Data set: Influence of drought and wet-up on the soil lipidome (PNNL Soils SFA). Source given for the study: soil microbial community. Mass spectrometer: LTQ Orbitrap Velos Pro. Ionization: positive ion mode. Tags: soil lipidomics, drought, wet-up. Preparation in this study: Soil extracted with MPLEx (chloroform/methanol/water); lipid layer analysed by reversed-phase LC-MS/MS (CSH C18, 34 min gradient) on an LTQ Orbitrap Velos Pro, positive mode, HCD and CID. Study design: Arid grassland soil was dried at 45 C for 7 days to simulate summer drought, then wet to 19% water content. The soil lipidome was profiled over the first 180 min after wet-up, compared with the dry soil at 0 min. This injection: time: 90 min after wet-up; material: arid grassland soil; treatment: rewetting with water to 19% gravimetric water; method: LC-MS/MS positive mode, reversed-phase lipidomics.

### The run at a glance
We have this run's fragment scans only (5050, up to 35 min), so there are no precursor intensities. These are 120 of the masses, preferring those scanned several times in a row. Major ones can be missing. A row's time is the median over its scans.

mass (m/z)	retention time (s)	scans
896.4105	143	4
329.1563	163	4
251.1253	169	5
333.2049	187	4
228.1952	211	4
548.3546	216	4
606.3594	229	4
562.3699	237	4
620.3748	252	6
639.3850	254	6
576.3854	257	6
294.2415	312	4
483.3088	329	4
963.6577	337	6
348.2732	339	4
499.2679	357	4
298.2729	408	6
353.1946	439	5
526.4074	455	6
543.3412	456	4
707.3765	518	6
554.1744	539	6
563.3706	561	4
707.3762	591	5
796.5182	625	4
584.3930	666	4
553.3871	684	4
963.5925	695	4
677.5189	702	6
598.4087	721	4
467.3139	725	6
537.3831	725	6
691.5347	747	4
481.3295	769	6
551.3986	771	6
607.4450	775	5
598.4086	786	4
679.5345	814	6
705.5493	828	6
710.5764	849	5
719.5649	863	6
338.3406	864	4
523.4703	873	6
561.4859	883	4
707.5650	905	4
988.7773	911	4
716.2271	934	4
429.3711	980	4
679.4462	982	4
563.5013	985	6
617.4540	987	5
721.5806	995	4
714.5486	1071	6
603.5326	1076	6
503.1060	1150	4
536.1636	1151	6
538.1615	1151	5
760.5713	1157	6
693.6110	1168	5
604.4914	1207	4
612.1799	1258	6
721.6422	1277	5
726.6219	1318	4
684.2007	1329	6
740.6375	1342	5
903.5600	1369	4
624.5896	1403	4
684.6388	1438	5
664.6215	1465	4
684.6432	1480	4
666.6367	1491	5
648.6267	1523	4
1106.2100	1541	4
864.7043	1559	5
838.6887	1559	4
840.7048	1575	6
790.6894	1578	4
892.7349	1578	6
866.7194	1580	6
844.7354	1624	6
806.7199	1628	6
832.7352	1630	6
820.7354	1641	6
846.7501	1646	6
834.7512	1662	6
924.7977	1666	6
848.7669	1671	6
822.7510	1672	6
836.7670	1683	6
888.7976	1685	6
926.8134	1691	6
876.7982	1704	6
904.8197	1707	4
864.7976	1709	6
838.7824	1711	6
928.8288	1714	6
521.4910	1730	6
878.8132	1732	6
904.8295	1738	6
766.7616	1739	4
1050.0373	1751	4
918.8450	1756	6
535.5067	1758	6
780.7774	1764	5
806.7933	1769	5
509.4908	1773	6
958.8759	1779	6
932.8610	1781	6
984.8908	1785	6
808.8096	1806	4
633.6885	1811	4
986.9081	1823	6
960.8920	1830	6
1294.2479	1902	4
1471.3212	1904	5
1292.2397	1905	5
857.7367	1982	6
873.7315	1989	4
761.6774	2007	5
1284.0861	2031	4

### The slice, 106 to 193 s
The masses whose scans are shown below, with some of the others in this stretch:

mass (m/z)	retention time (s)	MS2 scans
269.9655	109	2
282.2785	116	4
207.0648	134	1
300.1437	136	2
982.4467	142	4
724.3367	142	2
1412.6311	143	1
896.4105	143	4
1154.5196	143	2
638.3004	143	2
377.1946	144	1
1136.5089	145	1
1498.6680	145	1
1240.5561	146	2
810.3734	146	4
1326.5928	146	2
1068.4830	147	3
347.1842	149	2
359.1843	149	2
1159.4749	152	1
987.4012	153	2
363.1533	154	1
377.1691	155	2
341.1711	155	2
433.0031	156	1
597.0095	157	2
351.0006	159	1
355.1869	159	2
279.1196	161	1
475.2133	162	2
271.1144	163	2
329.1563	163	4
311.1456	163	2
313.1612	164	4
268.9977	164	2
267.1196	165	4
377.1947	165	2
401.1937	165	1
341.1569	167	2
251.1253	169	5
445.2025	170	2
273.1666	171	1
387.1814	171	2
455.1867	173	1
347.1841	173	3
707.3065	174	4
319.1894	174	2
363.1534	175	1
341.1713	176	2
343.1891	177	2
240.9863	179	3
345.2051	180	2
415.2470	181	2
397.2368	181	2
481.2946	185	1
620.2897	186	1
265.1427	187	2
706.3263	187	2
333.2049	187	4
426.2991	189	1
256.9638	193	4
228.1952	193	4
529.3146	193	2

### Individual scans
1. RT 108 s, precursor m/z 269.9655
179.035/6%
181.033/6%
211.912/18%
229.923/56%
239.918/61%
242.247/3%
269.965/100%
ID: Likely inorganic or metal-containing ion. (p = 0.80)

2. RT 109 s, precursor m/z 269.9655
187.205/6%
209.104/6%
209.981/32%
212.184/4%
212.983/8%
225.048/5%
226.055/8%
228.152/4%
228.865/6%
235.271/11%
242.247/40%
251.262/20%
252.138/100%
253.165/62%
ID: Likely inorganic or metal-containing ion. A better scan would help confirm this. (p = 0.78)

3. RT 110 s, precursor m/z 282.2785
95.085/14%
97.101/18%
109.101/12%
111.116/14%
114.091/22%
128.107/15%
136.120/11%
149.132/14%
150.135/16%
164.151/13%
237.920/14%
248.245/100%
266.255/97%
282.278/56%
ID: Ion formula C18H36NO+; adduct and structure open. Much of the strong signal is not assigned to this ion.

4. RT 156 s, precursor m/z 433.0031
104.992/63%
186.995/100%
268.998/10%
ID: Likely salt cluster ion: C10H15O10Na6+. (p = 0.87)

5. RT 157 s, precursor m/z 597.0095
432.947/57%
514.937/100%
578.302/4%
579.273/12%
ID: Likely salt cluster ion: C14H21O14Na8+. A better scan would help confirm this. (p = 0.92)

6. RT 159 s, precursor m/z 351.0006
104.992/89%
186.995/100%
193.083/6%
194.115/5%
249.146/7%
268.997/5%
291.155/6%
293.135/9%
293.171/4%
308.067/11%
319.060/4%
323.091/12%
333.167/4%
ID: Likely salt cluster ion: C8H12O8Na5+. (p = 0.66)

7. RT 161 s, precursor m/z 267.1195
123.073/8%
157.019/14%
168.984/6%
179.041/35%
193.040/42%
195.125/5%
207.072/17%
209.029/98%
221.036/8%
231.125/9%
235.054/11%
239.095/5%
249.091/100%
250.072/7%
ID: Tentative composition C12H20NaO5+. A better scan would help confirm this. Much of the strong signal is not assigned to this ion.

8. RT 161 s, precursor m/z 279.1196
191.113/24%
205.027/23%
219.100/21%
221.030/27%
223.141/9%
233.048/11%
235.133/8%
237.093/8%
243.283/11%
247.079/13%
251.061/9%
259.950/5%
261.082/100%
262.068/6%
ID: Tentative composition C13H20NaO5+. A better scan would help confirm this. Much of the strong signal is not assigned to this ion.

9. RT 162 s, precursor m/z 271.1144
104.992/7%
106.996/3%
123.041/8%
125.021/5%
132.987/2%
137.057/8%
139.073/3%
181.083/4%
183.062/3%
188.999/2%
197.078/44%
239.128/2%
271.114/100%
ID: Tentative composition C11H20NaO6+. The call may need more than this one scan. (p = 0.54).
Annotated peaks:
  123.041 C5H8NaO2+
  125.021 C4H6NaO3+
  137.057 C6H10NaO2+
  139.073 C6H12NaO2+
  181.083 C8H14NaO3+ (C3H6O3 lost)
  183.062 C7H12NaO4+ (C4H8O2 lost)
  197.078 C8H14NaO4+ (C3H6O2 lost)
  271.114 C11H20NaO6+ (precursor)

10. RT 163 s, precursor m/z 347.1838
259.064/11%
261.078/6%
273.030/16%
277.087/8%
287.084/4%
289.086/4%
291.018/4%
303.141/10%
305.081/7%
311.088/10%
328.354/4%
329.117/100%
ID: Ion formula C20H27O5+; adduct and structure open. A better scan would help confirm this. Much of the strong signal is not assigned to this ion.

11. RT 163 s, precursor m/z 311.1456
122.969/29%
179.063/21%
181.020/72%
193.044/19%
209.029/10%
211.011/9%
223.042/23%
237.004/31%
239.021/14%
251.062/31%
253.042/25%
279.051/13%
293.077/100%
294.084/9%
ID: Tentative composition C14H24NaO6+. A better scan would help confirm this. Much of the strong signal is not assigned to this ion.

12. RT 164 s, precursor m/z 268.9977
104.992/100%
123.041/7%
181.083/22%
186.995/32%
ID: Likely salt cluster ion: C6H9O6Na4+. A better scan would help confirm this. (p = 0.94)

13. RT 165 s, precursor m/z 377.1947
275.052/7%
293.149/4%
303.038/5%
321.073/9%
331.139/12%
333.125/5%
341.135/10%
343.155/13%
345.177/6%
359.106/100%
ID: Ion formula C21H29O6+; adduct and structure open. A better scan would help confirm this. Much of the strong signal is not assigned to this ion.

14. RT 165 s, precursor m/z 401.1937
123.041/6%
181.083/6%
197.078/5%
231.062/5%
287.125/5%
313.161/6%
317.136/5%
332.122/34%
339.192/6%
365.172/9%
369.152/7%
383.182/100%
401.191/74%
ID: Formula candidates: C21H30NaO6+, score 0.36. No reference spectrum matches.

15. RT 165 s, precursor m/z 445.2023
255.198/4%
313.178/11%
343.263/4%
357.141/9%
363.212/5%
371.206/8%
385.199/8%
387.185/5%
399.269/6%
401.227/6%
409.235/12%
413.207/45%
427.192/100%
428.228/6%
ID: Tentative composition C28H30ClN2O+. (p = 0.63).
Structure candidates for C28H29ClN2O [M+H]+, most likely first:
  N#CC(CCCN1CCC(O)(c2ccc(Cl)cc2)CC1)(c1ccccc1)c1ccccc1: 0.39
  not listed: 0.61
Annotated peaks:
  387.185 C27H28Cl+ (CH2N2O lost)
  427.192 C28H28ClN2+ (H2O lost)

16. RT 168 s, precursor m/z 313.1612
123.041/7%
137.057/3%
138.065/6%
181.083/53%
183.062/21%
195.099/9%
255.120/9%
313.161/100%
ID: Ion C14H26NaO6+, likely [M+Na]+ of C14H26O6; structure open. (p = 0.88).
Annotated peaks:
  123.041 C5H8NaO2+
  137.057 C6H10NaO2+
  181.083 C8H14NaO3+
  183.062 C7H12NaO4+
  195.099 C9H16NaO3+
  255.120 C11H20NaO5+ (C3H6O lost)
  313.161 C14H26NaO6+ (precursor)

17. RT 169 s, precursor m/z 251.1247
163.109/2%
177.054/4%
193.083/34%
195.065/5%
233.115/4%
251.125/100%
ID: Tentative composition C12H20NaO4+. Possibly formed in the source. (p = 0.51).
Annotated peaks:
  163.109 C9H16NaO+ (C3H4O3 lost)
  193.083 C9H14NaO3+ (C3H6O lost)
  233.115 C12H18NaO3+ (H2O lost)
  251.125 C12H20NaO4+ (precursor)

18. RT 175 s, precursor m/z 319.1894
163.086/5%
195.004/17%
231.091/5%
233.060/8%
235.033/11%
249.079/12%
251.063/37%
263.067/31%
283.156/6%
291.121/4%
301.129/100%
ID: Ion formula C19H27O4+; adduct and structure open. A better scan would help confirm this. Much of the strong signal is not assigned to this ion.

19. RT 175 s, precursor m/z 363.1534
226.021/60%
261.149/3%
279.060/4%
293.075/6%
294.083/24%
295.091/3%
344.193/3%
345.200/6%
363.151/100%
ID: Formula candidates: C18H23N2O6+, score 0.53. Top candidate: [M+H]+ of C18H22N2O6. Assuming C18H23N2O6+: fragment formulas: 295.091 C13H15N2O6+, 293.075 C13H13N2O6+, 279.060 C12H11N2O6+. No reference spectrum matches.

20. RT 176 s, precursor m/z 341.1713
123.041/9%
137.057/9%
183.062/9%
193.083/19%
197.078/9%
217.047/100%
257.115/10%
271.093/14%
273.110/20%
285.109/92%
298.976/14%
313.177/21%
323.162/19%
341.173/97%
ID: Ion C19H26NaO4+, likely [M+Na]+ of C19H26O4; structure open. This ion alone may not settle the call. (p = 0.88).
Annotated peaks:
  123.041 C5H8NaO2+
  137.057 C6H10NaO2+
  183.062 C7H12NaO4+
  193.083 C9H14NaO3+
  197.078 C8H14NaO4+
  217.047 C10H10NaO4+
  257.115 C16H17O3+
  271.093 C14H16NaO4+ (C5H10 lost)
  273.110 C14H18NaO4+ (C5H8 lost)
  285.109 C15H18NaO4+ (C4H8 lost)
  313.177 C18H26NaO3+ (CO lost)
  341.173 C19H26NaO4+ (precursor)

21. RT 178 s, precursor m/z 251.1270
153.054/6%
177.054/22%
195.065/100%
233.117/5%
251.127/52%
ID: Ion formula C14H19O4+; adduct and structure open. (p = 1.00).
Annotated peaks:
  153.054 C8H9O3+ (C6H10O lost)
  177.054 C10H9O3+ (C4H10O lost)
  195.065 C10H11O4+ (C4H8 lost)
  233.117 C14H17O3+ (H2O lost)
  251.127 C14H19O4+ (precursor)

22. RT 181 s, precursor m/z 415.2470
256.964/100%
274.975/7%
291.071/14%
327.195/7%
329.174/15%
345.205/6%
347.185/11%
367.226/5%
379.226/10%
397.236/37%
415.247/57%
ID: Ion C25H35O5+, likely [M+H]+ of C25H34O5; structure open.

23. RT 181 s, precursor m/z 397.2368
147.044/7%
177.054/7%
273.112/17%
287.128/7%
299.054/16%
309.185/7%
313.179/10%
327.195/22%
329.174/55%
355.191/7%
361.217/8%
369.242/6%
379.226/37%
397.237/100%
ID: Elutes with scan 22, and together they fit one molecule, C25H34O5, as [M+H]+ there and [M+H-H2O]+ here. That would make the ion C25H33O4+.
Annotated peaks:
  147.044 C9H7O2+
  177.054 C10H9O3+
  273.112 C16H17O4+
  287.128 C17H19O4+
  309.185 C21H25O2+ (C4H8O2 lost)
  313.179 C20H25O3+ (C5H8O lost)
  327.195 C21H27O3+ (C4H6O lost)
  329.174 C20H25O4+ (C5H8 lost)
  369.242 C24H33O3+ (CO lost)
  379.226 C25H31O3+ (H2O lost)
  397.237 C25H33O4+ (precursor)

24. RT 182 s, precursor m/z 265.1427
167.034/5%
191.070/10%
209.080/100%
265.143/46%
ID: Ion formula C15H21O4+; adduct and structure open. (p = 1.00).
Annotated peaks:
  167.034 C8H7O4+ (C7H14 lost)
  191.070 C11H11O3+ (C4H10O lost)
  209.080 C11H13O4+ (C4H8 lost)
  265.143 C15H21O4+ (precursor)

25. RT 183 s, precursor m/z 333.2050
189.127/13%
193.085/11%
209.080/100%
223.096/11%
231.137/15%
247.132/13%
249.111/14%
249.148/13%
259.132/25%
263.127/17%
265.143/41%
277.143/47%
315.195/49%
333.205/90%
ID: Ion formula C20H29O4+; adduct and structure open. (p = 1.00).
Annotated peaks:
  189.127 C13H17O+
  193.085 C11H13O3+
  209.080 C11H13O4+
  223.096 C12H15O4+
  231.137 C15H19O2+
  247.132 C15H19O3+ (C5H10O lost)
  249.111 C14H17O4+ (C6H12 lost)
  249.148 C15H21O3+ (C5H8O lost)
  259.132 C16H19O3+ (C4H10O lost)
  263.127 C15H19O4+ (C5H10 lost)
  265.143 C15H21O4+ (C5H8 lost)
  277.143 C16H21O4+ (C4H8 lost)
  315.195 C20H27O3+ (H2O lost)
  333.205 C20H29O4+ (precursor)

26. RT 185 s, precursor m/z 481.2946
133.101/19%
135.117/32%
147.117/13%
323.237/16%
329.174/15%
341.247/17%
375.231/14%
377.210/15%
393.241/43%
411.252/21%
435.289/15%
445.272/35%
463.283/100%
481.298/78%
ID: Neutral losses: H2O to 463.283, 2 H2O to 445.272, CH2O2 to 435.289. Formula candidates: C30H41O5+, score 0.87. Assuming C30H41O5+: fragments: 463.283 C30H39O4+, 445.272 C30H37O3+, 435.289 C29H39O3+, 411.252 C26H35O4+, 393.241 C26H33O3+, 377.210 C25H29O3+, 375.231 C26H31O2+, 341.247 C23H33O2+, 329.174 C20H25O4+, 323.237 C23H31O+, 147.117 C11H15+, 135.117 C10H15+, 133.101 C10H13+. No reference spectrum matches.

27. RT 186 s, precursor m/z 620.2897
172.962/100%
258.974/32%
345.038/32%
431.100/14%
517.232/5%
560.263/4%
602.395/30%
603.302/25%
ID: Tentative composition C28H46NO14+. A better scan would help confirm this. Much of the strong signal is not assigned to this ion.

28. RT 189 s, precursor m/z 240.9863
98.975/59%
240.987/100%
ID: Likely inorganic or metal-containing ion. (p = 0.80)

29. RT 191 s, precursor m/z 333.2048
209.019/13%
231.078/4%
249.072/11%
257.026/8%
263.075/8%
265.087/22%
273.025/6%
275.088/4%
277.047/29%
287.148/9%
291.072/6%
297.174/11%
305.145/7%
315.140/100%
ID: Ion formula C20H29O4+; adduct and structure open. A better scan would help confirm this. Much of the strong signal is not assigned to this ion.

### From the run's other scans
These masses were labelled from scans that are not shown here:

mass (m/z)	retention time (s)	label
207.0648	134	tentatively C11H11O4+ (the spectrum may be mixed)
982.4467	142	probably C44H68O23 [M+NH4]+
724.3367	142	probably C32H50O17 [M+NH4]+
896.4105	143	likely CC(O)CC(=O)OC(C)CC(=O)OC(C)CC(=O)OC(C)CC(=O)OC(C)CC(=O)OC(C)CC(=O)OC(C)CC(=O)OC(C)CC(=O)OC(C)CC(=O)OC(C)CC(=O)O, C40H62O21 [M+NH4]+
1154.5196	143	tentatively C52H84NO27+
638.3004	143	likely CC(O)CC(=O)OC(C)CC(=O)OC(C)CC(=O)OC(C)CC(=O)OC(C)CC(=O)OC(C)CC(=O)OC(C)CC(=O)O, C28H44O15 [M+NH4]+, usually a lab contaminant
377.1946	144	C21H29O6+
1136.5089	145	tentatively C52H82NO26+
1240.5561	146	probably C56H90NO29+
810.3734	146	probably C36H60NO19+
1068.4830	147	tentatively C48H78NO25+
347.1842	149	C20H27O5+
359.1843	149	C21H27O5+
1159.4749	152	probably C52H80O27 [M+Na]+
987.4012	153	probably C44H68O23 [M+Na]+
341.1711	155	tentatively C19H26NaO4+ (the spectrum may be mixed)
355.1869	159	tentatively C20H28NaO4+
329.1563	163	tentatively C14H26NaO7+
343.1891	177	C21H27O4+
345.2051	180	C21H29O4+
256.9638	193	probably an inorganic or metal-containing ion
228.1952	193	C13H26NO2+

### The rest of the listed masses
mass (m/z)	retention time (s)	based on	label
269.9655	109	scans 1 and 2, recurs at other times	probably an inorganic or metal-containing ion (perhaps background, or a peak's tail)
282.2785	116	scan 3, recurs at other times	probably C18H36NO+ (the spectrum may be mixed) (perhaps background, or a peak's tail)
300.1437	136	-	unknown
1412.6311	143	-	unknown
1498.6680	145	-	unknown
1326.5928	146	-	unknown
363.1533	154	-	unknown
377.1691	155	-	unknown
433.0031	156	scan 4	probably a salt cluster ion
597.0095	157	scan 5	probably a salt cluster ion
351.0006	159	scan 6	probably a salt cluster ion
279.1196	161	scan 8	tentatively C13H20NaO5+ (the spectrum may be mixed)
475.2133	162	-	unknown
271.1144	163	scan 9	tentatively C11H20NaO6+
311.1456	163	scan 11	tentatively C14H24NaO6+ (the spectrum may be mixed)
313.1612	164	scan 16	probably C14H26O6 [M+Na]+
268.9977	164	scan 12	probably a salt cluster ion
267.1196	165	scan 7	tentatively C12H20NaO5+ (the spectrum may be mixed)
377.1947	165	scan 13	probably C21H29O6+ (the spectrum may be mixed)
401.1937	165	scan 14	unknown
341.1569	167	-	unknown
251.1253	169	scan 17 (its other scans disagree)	tentatively C12H20NaO4+
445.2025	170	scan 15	tentatively C28H30ClN2O+
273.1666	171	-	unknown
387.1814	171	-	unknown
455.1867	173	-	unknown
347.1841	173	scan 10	probably C20H27O5+ (the spectrum may be mixed)
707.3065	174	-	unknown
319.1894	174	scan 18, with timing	probably [M+H]+ of the molecule that gives 341.1713 (C19H26O4)
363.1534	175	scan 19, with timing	probably [M+2Na-H]+ of the molecule that gives 341.1713 (C19H26O4)
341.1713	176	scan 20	probably C19H26O4 [M+Na]+
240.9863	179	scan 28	probably an inorganic or metal-containing ion
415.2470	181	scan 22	probably C25H34O5 [M+H]+
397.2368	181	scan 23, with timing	probably [M+H-H2O]+ of the molecule that gives 415.2470 (C25H34O5)
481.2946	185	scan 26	unknown
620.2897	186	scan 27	tentatively C28H46NO14+ (the spectrum may be mixed)
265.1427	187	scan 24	C15H21O4+
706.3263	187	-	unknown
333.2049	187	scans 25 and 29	C20H29O4+
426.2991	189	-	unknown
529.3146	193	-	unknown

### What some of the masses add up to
- At 176 s, 3 masses probably come from one molecule, C19H26O4: 341.1713 [M+Na]+, 319.1894 [M+H]+ and 363.1534 [M+2Na-H]+.
- At 181 s, 2 masses probably come from one molecule, C25H34O5: 415.2470 [M+H]+ and 397.2368 [M+H-H2O]+.